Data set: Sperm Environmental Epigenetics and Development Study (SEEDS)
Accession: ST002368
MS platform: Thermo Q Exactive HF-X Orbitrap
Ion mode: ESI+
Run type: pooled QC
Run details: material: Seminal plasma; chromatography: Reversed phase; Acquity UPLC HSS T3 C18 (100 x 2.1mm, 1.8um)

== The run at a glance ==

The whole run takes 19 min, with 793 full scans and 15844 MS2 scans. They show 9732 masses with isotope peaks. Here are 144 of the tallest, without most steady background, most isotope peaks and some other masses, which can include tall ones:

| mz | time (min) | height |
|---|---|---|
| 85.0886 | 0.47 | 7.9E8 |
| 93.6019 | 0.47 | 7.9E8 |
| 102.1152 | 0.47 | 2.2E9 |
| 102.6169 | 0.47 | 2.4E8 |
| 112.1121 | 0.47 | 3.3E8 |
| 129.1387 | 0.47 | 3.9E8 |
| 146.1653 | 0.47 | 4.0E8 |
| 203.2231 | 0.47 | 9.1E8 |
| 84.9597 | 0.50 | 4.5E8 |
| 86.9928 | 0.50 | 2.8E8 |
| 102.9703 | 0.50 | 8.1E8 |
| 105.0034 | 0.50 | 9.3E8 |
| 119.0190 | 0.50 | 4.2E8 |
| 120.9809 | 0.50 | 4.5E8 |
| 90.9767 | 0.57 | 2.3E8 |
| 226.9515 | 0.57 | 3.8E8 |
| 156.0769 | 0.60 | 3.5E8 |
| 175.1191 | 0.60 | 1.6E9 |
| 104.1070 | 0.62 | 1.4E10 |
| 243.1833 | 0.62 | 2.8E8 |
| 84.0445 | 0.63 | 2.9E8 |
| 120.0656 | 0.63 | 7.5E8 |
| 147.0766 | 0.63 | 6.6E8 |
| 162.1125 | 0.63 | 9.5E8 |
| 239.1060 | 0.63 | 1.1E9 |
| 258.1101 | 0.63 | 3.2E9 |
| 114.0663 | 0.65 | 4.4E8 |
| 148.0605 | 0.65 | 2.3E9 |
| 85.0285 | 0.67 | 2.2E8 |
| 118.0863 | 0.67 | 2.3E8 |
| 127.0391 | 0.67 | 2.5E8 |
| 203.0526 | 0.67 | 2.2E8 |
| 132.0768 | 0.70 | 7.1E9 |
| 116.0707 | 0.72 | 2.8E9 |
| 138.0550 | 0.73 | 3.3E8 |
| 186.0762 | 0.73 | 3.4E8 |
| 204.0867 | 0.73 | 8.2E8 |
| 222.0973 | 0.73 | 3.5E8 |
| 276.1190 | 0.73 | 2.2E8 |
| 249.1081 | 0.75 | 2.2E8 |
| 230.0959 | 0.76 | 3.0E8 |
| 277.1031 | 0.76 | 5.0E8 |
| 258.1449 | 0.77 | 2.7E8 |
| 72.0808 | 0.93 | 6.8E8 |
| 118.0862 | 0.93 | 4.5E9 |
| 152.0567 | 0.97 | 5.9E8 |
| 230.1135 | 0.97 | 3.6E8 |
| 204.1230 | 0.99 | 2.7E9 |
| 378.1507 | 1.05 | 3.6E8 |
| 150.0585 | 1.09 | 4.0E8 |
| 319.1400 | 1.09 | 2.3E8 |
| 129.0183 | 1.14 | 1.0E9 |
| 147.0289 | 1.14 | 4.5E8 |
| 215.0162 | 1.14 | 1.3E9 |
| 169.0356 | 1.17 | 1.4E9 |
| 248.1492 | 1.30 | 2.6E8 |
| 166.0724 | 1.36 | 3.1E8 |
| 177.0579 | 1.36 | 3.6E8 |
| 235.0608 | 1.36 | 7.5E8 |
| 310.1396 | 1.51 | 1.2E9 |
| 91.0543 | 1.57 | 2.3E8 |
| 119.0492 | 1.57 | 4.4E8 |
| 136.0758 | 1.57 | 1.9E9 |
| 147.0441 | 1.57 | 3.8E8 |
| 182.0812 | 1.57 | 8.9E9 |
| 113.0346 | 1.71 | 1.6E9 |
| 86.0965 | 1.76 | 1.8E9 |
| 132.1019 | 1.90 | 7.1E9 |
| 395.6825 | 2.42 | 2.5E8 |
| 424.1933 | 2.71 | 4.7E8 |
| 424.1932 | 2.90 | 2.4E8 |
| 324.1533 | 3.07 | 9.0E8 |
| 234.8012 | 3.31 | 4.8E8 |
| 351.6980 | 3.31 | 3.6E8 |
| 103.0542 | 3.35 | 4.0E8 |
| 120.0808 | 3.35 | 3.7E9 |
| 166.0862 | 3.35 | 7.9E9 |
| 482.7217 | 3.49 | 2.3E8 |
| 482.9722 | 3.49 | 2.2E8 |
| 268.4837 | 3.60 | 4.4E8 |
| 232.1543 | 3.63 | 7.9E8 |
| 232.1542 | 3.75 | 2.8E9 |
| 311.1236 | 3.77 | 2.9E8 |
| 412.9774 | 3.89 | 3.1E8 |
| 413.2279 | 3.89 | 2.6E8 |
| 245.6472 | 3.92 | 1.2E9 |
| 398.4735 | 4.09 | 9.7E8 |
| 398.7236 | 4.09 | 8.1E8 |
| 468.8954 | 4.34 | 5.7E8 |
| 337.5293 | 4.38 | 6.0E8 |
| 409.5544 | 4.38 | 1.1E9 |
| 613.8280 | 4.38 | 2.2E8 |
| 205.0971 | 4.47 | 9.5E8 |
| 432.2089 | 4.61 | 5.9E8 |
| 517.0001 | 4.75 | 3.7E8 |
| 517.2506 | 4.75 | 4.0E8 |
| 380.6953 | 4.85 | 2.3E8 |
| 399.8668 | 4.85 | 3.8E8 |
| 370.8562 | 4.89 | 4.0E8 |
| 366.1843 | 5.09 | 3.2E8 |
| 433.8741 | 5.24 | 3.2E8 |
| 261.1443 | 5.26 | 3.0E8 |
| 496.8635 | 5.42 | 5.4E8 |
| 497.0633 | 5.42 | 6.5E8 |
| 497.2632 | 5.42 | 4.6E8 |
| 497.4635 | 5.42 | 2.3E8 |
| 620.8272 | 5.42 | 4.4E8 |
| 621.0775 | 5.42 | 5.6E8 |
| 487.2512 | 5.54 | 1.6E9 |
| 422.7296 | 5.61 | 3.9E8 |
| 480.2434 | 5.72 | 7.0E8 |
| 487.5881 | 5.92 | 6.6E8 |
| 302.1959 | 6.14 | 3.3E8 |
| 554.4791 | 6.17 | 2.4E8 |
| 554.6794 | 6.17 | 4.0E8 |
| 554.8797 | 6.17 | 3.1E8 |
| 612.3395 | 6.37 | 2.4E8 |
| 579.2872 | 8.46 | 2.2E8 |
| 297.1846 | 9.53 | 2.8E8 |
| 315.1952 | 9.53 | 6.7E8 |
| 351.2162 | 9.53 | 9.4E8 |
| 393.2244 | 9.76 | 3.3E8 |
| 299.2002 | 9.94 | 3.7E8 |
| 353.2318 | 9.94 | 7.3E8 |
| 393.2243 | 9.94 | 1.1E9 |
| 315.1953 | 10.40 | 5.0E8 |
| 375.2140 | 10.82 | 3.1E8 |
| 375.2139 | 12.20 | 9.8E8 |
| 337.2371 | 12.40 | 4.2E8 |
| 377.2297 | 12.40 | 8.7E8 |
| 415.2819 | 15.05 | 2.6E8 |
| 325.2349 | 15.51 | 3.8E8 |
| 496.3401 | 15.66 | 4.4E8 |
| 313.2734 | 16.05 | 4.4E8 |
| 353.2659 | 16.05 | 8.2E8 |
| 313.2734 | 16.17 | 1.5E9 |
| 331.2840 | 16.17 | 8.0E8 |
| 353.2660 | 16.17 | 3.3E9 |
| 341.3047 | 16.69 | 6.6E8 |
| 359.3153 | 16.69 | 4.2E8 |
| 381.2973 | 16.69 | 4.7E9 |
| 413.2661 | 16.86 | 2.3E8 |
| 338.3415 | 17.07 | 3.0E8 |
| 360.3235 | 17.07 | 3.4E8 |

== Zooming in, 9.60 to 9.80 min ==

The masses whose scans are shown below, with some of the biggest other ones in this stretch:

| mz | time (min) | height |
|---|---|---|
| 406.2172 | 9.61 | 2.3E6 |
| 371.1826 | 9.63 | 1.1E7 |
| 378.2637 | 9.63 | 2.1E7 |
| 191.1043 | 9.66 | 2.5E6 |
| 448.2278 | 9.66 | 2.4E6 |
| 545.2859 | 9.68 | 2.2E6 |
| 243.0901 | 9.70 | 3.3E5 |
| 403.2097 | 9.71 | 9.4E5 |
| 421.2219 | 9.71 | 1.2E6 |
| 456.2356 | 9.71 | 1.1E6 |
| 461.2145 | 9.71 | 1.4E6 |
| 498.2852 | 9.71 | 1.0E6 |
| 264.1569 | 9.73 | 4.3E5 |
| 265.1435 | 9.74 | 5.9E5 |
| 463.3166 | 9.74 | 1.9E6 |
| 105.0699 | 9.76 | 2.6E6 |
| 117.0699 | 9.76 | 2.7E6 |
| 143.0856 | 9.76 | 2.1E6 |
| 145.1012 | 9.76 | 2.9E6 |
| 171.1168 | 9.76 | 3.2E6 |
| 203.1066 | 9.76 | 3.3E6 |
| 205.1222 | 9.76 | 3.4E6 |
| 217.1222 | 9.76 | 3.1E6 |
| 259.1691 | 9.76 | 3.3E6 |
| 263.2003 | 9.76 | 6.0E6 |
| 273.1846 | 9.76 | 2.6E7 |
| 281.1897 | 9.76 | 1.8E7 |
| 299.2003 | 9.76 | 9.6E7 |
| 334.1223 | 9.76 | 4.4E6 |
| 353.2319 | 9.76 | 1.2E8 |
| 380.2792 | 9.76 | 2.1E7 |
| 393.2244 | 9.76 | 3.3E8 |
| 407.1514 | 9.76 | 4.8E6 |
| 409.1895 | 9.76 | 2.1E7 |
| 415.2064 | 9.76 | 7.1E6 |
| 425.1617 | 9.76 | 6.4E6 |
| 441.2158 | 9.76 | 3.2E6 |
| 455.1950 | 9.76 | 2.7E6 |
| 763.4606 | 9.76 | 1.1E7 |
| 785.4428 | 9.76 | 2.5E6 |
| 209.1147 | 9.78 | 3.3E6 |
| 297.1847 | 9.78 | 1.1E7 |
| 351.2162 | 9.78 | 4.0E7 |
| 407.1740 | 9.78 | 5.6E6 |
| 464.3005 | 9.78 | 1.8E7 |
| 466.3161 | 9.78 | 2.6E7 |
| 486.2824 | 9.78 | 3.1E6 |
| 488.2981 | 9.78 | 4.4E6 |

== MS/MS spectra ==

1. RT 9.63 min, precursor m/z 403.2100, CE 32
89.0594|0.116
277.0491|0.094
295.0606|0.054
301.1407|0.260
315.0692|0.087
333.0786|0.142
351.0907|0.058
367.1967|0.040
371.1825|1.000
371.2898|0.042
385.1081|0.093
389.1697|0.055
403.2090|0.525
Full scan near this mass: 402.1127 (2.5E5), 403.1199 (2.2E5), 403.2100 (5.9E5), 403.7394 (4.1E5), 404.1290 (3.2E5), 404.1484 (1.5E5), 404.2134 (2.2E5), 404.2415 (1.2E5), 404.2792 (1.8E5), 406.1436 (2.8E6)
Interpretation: Ion C21H32NaO6+, likely [M+Na]+ of C21H32O6; structure open. Estimated probability 0.83. The spectrum may be mixed.
Annotated peaks: 403.2090: precursor; 371.1825: C20H28NaO5+ (CH4O lost); 301.1407: C16H22NaO4+

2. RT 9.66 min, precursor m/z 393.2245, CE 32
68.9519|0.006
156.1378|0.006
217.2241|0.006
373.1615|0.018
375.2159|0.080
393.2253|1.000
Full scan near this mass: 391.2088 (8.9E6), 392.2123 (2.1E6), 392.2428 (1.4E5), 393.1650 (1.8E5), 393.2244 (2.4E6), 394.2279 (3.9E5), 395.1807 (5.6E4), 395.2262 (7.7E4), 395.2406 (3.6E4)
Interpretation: Best ion formula, uncertain: C20H34NaO6+. Estimated probability 0.71.
Annotated peaks: 393.2253: precursor; 375.2159: C20H32NaO5+ (H2O lost)
Ranked candidates for C20H34O6 [M+Na]+: grayanotoxin III, CC1(O)CC23CC(O)C4(O)C(CC(O)C4(C)C)C(C)(O)C2CCC1C3O (0.29); Kalmanol, CC1(O)CC2(O)CC(O)C3(O)C(CC(O)C3(C)C)C(C)(O)C3CCC1C32 (0.09); not listed (0.62)

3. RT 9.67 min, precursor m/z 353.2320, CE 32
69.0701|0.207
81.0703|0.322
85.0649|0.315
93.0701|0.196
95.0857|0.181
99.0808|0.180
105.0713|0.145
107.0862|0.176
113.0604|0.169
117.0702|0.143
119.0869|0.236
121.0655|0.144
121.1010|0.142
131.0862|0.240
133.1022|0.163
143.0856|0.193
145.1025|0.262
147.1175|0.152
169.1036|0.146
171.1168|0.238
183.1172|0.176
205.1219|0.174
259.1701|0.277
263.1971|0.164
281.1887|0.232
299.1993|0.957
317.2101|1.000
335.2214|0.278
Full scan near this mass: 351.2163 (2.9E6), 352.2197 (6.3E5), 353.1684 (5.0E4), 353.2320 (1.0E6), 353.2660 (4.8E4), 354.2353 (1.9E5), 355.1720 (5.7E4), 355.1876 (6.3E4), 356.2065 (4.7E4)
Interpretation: The ion is C20H33O5+. Estimated probability 1.00.
Annotated peaks: 335.2214: C20H31O4+ (H2O lost); 259.1701: C17H23O2+; 205.1219: C13H17O2+; 183.1172: C14H15+; 171.1168: C13H15+; 147.1175: C11H15+; 143.0856: C11H11+; 133.1022: C10H13+; 131.0862: C10H11+; 121.1010: C9H13+; 121.0655: C8H9O+; 117.0702: C9H9+; 113.0604: C6H9O2+; 107.0862: C8H11+; 99.0808: C6H11O+; 95.0857: C7H11+; 93.0701: C7H9+; 85.0649: C5H9O+; 81.0703: C6H9+; 69.0701: C5H9+
Ranked candidates: PGI2, CCCCCC(O)C=CC1C(O)CC2OC(=CCCCC(=O)O)CC21 as [M+H]+ (0.07); PGF3alpha (LMFA03010138), CCC=CCC(O)C=CC1C(O)CC(O)C1CC=CCCCC(=O)O as [M+H]+ (0.04); 20-hydroxy-PGF2alpha (LMFA03010029), O=C(O)CCCC=CCC1C(O)CC(O)C1C=CC(O)CCCCCO as [M+H-H2O]+ (0.04); not listed (0.85)

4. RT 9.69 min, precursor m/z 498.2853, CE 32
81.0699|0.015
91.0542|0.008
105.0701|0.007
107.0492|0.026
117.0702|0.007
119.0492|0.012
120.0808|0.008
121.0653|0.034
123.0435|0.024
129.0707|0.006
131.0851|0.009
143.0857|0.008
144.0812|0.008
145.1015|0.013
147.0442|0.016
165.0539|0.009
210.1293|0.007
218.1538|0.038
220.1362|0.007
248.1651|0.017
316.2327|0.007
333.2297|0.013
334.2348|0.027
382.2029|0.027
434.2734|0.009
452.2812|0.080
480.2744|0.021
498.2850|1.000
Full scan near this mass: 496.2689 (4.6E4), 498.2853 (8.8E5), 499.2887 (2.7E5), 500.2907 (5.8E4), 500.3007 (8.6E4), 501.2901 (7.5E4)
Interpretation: The ion is C29H40NO6+. Estimated probability 0.99.
Annotated peaks: 498.2850: precursor; 480.2744: C29H38NO5+ (H2O lost); 452.2812: C28H38NO4+ (CH2O2 lost); 382.2029: C23H28NO4+; 333.2297: C20H31NO3+•; 248.1651: C15H22NO2+; 218.1538: C14H20NO+; 165.0539: C9H9O3+; 147.0442: C9H7O2+; 145.1015: C11H13+; 144.0812: C10H10N+; 143.0857: C11H11+; 131.0851: C10H11+; 129.0707: C10H9+; 123.0435: C7H7O2+; 121.0653: C8H9O+; 120.0808: C8H10N+; 119.0492: C8H7O+; 117.0702: C9H9+; 107.0492: C7H7O+; 105.0701: C8H9+; 91.0542: C7H7+; 81.0699: C6H9+

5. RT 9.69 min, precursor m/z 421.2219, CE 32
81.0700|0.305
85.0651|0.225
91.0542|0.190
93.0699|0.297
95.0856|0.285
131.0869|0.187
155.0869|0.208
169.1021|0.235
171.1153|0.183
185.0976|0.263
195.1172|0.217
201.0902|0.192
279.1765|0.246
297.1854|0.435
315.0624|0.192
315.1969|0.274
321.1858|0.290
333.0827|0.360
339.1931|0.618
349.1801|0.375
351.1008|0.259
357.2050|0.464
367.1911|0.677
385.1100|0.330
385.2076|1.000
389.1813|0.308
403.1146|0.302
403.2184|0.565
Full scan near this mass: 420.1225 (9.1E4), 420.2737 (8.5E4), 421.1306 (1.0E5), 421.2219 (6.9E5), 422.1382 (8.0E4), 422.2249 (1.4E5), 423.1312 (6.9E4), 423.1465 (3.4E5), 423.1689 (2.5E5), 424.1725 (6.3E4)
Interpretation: The ion is C23H33O7+. This scan alone may not settle the call.

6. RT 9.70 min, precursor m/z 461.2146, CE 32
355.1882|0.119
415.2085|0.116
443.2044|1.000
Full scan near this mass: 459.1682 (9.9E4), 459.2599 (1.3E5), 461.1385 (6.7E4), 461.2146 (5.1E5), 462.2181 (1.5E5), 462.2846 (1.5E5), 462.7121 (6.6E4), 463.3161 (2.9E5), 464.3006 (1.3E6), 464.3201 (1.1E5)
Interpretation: Ion C23H34NaO8+, likely [M+Na]+ of C23H34O8; structure open. Estimated probability 0.94.
Annotated peaks: 443.2044: C23H32NaO7+ (H2O lost); 415.2085: C22H32NaO6+ (CH2O2 lost); 355.1882: C20H28NaO4+

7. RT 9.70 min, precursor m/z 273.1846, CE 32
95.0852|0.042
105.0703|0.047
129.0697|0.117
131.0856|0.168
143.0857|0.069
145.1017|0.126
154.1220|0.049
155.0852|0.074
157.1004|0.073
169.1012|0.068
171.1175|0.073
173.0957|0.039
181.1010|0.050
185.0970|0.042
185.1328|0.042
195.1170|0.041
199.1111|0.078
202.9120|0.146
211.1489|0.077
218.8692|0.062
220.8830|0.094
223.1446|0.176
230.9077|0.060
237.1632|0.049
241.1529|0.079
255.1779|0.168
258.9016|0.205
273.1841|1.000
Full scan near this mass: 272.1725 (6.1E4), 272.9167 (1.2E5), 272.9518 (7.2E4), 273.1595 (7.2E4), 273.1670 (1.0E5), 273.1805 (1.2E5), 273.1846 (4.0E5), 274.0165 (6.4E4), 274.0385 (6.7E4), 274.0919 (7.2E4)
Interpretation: The ion is C18H25O2+. This scan alone may not settle the call. Estimated probability 0.95. The spectrum may be mixed.
Annotated peaks: 273.1841: precursor; 237.1632: C18H21+ (2 H2O lost); 211.1489: C16H19+ (C2H6O2 lost); 199.1111: C14H15O+ (C4H10O lost); 195.1170: C15H15+; 185.1328: C14H17+ (C4H8O2 lost); 185.0970: C13H13O+ (C5H12O lost); 173.0957: C12H13O+; 171.1175: C13H15+; 169.1012: C13H13+; 157.1004: C12H13+; 155.0852: C12H11+; 145.1017: C11H13+; 143.0857: C11H11+; 131.0856: C10H11+; 129.0697: C10H9+; 105.0703: C8H9+; 95.0852: C7H11+

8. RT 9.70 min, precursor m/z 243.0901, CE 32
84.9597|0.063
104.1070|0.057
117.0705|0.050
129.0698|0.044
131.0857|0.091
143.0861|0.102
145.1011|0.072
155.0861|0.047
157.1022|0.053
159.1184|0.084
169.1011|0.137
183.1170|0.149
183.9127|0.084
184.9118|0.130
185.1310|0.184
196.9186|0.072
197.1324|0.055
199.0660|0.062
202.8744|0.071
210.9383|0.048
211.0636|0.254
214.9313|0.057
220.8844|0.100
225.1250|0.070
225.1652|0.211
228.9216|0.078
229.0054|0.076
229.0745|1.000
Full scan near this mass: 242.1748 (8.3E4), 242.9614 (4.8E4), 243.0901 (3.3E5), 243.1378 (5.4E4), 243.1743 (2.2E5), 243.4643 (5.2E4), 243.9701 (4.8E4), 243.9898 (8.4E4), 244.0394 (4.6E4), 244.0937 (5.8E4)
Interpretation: Small ions: 169.1011 C13H13+, 131.0857 C10H11+, 104.1070 C5H14NO+. The spectrum may be mixed.

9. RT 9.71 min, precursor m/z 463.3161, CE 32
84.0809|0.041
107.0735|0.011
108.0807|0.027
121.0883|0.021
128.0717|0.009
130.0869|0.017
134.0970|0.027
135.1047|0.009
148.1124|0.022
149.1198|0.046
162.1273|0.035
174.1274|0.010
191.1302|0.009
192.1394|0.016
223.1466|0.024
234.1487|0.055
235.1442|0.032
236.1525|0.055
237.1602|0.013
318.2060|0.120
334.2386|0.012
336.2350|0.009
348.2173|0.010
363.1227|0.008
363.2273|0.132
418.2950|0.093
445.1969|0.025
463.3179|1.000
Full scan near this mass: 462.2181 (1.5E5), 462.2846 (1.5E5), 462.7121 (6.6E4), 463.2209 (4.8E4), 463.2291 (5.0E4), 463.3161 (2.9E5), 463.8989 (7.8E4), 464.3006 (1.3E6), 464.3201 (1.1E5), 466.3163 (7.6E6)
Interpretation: Best ion formula, uncertain: C26H43N2O5+. Estimated probability 0.63.
Annotated peaks: 463.3179: precursor; 418.2950: C25H40NO4+ (CH3NO lost); 363.2273: C20H31N2O4+; 348.2173: C20H30NO4+; 334.2386: C20H32NO3+; 318.2060: C19H28NO3+; 237.1602: C13H21N2O2+; 236.1525: C13H20N2O2+•; 235.1442: C13H19N2O2+; 234.1487: C14H20NO2+; 174.1274: C12H16N+; 162.1273: C11H16N+; 149.1198: C10H15N+•; 148.1124: C10H14N+; 134.0970: C9H12N+; 130.0869: C6H12NO2+; 121.0883: C8H11N+•; 108.0807: C7H10N+; 84.0809: C5H10N+

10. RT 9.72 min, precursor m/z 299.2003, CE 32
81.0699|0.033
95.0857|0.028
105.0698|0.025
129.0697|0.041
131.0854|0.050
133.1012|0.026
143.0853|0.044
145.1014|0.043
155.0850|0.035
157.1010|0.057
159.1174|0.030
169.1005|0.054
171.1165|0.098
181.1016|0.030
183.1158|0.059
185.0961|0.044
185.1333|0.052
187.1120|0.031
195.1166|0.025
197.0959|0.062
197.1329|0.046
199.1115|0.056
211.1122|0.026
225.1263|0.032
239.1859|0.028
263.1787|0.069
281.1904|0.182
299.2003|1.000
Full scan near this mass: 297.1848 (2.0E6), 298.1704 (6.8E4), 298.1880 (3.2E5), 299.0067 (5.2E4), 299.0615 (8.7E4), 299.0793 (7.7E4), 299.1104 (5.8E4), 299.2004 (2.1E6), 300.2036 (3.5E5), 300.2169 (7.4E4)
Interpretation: The ion is C20H27O2+. Estimated probability 1.00.
Annotated peaks: 299.2003: precursor; 281.1904: C20H25O+ (H2O lost); 263.1787: C20H23+ (2 H2O lost); 211.1122: C15H15O+ (C5H12O lost); 199.1115: C14H15O+; 197.1329: C15H17+; 197.0959: C14H13O+; 195.1166: C15H15+; 187.1120: C13H15O+; 185.1333: C14H17+; 185.0961: C13H13O+; 181.1016: C14H13+; 171.1165: C13H15+; 169.1005: C13H13+; 159.1174: C12H15+; 157.1010: C12H13+; 155.0850: C12H11+; 145.1014: C11H13+; 143.0853: C11H11+; 133.1012: C10H13+; 131.0854: C10H11+; 129.0697: C10H9+; 105.0698: C8H9+; 95.0857: C7H11+; 81.0699: C6H9+

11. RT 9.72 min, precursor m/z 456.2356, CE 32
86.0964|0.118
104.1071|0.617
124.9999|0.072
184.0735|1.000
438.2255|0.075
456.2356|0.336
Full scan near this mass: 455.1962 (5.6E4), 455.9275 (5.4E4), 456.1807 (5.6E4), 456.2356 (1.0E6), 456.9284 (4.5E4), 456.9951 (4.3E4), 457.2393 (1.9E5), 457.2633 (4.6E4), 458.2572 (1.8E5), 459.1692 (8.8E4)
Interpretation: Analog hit: LPC 10:0 | [M+H]+ | delta +43.9898 | +CO2. That gives C19H38NO9P ([M+H]+). Most simply a carboxyl group added, position undetermined. Treat the relationship as a lead only.
Annotated peaks: 456.2356: precursor; 438.2255: C19H37NO8P+ (H2O lost); 184.0735: C5H15NO4P+; 124.9999: C2H6O4P+; 104.1071: C5H14NO+; 86.0964: C5H12N+

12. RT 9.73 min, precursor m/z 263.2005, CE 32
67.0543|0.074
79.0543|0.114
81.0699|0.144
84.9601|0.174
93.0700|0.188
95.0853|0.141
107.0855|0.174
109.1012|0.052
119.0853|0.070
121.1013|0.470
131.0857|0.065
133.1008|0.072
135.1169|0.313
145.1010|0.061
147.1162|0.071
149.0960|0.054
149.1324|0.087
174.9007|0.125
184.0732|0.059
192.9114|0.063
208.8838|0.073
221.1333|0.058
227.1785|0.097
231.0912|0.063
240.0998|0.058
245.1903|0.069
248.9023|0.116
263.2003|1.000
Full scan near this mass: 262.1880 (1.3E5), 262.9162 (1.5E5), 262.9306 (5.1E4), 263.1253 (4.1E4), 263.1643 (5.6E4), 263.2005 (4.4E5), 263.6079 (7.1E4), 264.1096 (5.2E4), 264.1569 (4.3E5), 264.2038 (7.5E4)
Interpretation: A weak lead: FA 17:3;O, C17H28O3, [M+H-H2O]+. Estimated probability 0.54.
Annotated peaks: 263.2003: precursor; 245.1903: C17H25O+ (H2O lost); 149.1324: C11H17+; 149.0960: C10H13O+; 147.1162: C11H15+; 145.1010: C11H13+; 135.1169: C10H15+; 133.1008: C10H13+; 131.0857: C10H11+; 121.1013: C9H13+; 119.0853: C9H11+; 109.1012: C8H13+; 107.0855: C8H11+; 95.0853: C7H11+; 93.0700: C7H9+; 81.0699: C6H9+; 79.0543: C6H7+; 67.0543: C5H7+

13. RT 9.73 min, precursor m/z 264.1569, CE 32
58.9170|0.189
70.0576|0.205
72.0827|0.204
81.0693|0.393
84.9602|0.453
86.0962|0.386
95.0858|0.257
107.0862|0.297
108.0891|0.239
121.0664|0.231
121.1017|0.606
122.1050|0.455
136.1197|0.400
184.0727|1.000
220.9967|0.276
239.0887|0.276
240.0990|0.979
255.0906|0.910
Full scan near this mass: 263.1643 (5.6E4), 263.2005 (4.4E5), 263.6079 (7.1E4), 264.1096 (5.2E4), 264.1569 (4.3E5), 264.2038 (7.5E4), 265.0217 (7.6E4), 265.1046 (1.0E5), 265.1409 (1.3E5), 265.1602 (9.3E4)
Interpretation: Small ions: 121.1017 C9H13+, 107.0862 C8H11+, 95.0858 C7H11+, 86.0962 C5H12N+.

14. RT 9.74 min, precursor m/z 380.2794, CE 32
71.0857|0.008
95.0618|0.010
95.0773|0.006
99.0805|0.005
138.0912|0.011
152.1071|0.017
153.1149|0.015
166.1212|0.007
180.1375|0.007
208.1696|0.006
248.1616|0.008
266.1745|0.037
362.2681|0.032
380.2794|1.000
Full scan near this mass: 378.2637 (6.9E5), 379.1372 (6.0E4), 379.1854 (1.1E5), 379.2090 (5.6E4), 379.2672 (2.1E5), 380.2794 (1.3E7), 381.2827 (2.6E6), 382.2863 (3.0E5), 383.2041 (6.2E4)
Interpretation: The ion is C22H38NO4+. Estimated probability 0.99.
Annotated peaks: 380.2794: precursor; 362.2681: C22H36NO3+ (H2O lost); 266.1745: C15H24NO3+; 208.1696: C13H22NO+; 180.1375: C11H18NO+; 152.1071: C9H14NO+; 138.0912: C8H12NO+; 99.0805: C6H11O+; 71.0857: C5H11+

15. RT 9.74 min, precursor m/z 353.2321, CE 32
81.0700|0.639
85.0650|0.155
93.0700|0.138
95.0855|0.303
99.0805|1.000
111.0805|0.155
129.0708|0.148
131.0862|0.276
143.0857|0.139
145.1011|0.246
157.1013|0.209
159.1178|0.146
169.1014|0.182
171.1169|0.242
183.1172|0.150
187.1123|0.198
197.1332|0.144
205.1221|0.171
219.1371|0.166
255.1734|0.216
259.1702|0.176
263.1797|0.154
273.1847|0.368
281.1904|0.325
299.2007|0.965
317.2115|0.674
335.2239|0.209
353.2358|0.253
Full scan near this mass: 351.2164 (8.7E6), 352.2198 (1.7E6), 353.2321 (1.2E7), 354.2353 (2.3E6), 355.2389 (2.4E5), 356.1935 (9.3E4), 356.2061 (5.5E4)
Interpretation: The ion is C20H33O5+. Estimated probability 1.00.
Annotated peaks: 353.2358: precursor; 317.2115: C20H29O3+ (2 H2O lost); 299.2007: C20H27O2+ (3 H2O lost); 281.1904: C20H25O+; 273.1847: C18H25O2+; 263.1797: C20H23+; 259.1702: C17H23O2+; 219.1371: C14H19O2+; 205.1221: C13H17O2+; 187.1123: C13H15O+; 183.1172: C14H15+; 171.1169: C13H15+; 169.1014: C13H13+; 159.1178: C12H15+; 157.1013: C12H13+; 145.1011: C11H13+; 143.0857: C11H11+; 131.0862: C10H11+; 129.0708: C10H9+; 111.0805: C7H11O+; 99.0805: C6H11O+; 95.0855: C7H11+; 93.0700: C7H9+; 85.0650: C5H9O+; 81.0700: C6H9+

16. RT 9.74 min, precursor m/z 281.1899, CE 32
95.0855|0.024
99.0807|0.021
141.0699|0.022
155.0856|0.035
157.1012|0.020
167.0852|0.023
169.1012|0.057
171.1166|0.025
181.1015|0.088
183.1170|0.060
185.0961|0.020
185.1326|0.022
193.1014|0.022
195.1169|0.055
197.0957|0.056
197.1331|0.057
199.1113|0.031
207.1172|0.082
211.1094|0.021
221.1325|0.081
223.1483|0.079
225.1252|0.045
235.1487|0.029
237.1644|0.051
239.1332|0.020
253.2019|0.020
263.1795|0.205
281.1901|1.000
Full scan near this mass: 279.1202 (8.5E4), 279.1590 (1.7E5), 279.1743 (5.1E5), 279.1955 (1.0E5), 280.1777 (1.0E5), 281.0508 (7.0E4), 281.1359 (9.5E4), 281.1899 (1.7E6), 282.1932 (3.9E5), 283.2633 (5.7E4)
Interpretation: Appears at about the same time as scan 15, which has this ion among its fragments, so it may be a piece formed before the scan. Without that clue: The ion is C20H25O+. Estimated probability 0.99.
Annotated peaks: 281.1901: precursor; 263.1795: C20H23+ (H2O lost); 237.1644: C18H21+ (C2H4O lost); 235.1487: C18H19+ (C2H6O lost); 223.1483: C17H19+ (C3H6O lost); 221.1325: C17H17+ (C3H8O lost); 207.1172: C16H15+ (C4H10O lost); 199.1113: C14H15O+ (C6H10 lost); 197.1331: C15H17+ (C5H8O lost); 197.0957: C14H13O+ (C6H12 lost); 195.1169: C15H15+ (C5H10O lost); 193.1014: C15H13+ (C5H12O lost); 185.1326: C14H17+ (C6H8O lost); 185.0961: C13H13O+ (C7H12 lost); 183.1170: C14H15+ (C6H10O lost); 181.1015: C14H13+; 171.1166: C13H15+; 169.1012: C13H13+; 167.0852: C13H11+; 157.1012: C12H13+; 155.0856: C12H11+; 141.0699: C11H9+; 99.0807: C6H11O+; 95.0855: C7H11+

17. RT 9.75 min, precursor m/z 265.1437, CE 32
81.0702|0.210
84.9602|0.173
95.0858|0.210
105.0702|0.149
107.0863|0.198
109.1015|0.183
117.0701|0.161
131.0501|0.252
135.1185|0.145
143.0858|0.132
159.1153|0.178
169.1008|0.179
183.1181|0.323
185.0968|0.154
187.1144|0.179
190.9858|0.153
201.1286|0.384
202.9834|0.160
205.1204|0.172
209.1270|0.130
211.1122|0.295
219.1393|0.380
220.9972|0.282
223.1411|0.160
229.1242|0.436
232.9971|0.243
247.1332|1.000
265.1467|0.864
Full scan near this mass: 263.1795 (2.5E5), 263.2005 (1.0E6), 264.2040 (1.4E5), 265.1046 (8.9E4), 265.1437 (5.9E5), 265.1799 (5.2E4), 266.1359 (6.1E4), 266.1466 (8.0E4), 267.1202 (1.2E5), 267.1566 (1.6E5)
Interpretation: Neutral losses: H2O to 247.1332, CH2O2 to 219.1393, 3 H2O to 211.1122, CH2O2 + H2O to 201.1286. Small ions: 143.0858 C11H11+, 117.0701 C9H9+, 109.1015 C8H13+, 105.0702 C8H9+, 95.0858 C7H11+, 81.0702 C6H9+.

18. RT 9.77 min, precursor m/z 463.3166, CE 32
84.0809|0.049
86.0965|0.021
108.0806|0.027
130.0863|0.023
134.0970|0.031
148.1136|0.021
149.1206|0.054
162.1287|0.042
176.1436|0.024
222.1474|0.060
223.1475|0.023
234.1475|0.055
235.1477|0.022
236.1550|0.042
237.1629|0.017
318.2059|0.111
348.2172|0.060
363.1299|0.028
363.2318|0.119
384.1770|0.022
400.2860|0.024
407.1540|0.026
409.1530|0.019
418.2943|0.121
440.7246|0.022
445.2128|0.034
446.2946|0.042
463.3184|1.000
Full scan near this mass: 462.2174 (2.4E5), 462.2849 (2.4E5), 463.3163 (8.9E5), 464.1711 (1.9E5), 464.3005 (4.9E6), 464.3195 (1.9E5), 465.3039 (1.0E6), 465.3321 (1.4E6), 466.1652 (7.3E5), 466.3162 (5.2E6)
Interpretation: Best ion formula, uncertain: C26H43N2O5+. Estimated probability 0.63.
Annotated peaks: 463.3184: precursor; 418.2943: C25H40NO4+ (CH3NO lost); 400.2860: C25H38NO3+ (CH5NO2 lost); 363.2318: C25H31O2+; 348.2172: C20H30NO4+; 318.2059: C19H28NO3+; 235.1477: C18H19+; 223.1475: C17H19+; 176.1436: C12H18N+; 162.1287: C11H16N+; 149.1206: C10H15N+•; 134.0970: C9H12N+; 130.0863: C6H12NO2+; 108.0806: C7H10N+; 86.0965: C5H12N+; 84.0809: C5H10N+

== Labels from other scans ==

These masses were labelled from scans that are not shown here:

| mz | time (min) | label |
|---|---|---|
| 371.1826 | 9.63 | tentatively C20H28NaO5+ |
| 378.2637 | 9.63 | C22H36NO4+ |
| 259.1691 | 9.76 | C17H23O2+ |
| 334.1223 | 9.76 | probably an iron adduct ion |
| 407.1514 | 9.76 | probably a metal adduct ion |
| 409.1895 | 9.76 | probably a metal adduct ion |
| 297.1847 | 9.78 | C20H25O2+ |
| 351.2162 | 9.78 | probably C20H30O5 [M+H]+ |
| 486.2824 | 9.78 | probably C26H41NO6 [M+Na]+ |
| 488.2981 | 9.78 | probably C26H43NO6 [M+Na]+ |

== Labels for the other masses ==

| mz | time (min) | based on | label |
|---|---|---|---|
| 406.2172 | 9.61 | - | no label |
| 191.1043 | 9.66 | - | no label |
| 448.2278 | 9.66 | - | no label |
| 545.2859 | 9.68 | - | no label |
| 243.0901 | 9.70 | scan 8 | no label |
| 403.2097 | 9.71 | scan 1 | probably C21H32O6 [M+Na]+ (the spectrum may be mixed) |
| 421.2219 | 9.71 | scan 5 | probably C23H33O7+ |
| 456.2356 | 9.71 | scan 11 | probably C19H38NO9P [M+H]+ |
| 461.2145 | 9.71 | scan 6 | probably C23H34O8 [M+Na]+ |
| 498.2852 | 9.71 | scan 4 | C29H40NO6+ |
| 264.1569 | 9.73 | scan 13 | no label |
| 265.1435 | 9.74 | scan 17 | no label |
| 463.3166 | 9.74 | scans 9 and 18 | tentatively C26H43N2O5+ |
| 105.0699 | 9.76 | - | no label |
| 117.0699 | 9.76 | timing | probably an in-source fragment of the molecule that gives 353.2319 (C20H33O5+) |
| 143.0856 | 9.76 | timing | probably an in-source fragment of the molecule that gives 353.2319 (C20H33O5+) |
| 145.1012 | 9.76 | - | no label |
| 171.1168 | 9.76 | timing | probably an in-source fragment of the molecule that gives 353.2319 (C20H33O5+) |
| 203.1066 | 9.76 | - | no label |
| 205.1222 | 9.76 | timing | probably an in-source fragment of the molecule that gives 353.2319 (C20H33O5+) |
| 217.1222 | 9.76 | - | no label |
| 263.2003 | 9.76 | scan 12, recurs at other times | tentatively FA 17:3;O, C17H28O3 [M+H-H2O]+ (perhaps background, or a peak's tail) |
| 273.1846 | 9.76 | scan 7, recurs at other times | probably C18H25O2+ (the spectrum may be mixed) (perhaps background, or a peak's tail) |
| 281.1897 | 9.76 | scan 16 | C20H25O+ |
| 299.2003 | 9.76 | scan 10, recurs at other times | C20H27O2+ (perhaps background, or a peak's tail) |
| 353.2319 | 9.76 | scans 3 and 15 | C20H33O5+ |
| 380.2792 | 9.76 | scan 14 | C22H38NO4+ |
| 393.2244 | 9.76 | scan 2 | tentatively C20H34NaO6+, which with 415.2064 and 763.4606 fits [M+Na]+ of C20H34O6 |
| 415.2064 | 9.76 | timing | probably [M+2Na-H]+ of the molecule that gives 393.2244 (tentatively C20H34O6) |
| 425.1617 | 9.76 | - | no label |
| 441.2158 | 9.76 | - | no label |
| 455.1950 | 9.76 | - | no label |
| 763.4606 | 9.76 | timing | probably [2M+Na]+ of the molecule that gives 393.2244 (tentatively C20H34O6) |
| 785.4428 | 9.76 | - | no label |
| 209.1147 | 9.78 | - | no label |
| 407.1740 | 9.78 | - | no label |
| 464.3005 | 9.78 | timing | probably [M+H]+ of the molecule that gives 486.2824 (C26H41NO6) |
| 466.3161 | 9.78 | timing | probably [M+H]+ of the molecule that gives 488.2981 (C26H43NO6) |

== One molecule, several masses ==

- At 9.76 min, 3 masses probably come from one molecule, C20H34O6: 393.2244 [M+Na]+, 415.2064 [M+2Na-H]+ and 763.4606 [2M+Na]+.
- At 9.78 min, 2 masses probably come from one molecule, C26H43NO6: 488.2981 [M+Na]+ and 466.3161 [M+H]+.
- At 9.78 min, 2 masses probably come from one molecule, C26H41NO6: 486.2824 [M+Na]+ and 464.3005 [M+H]+.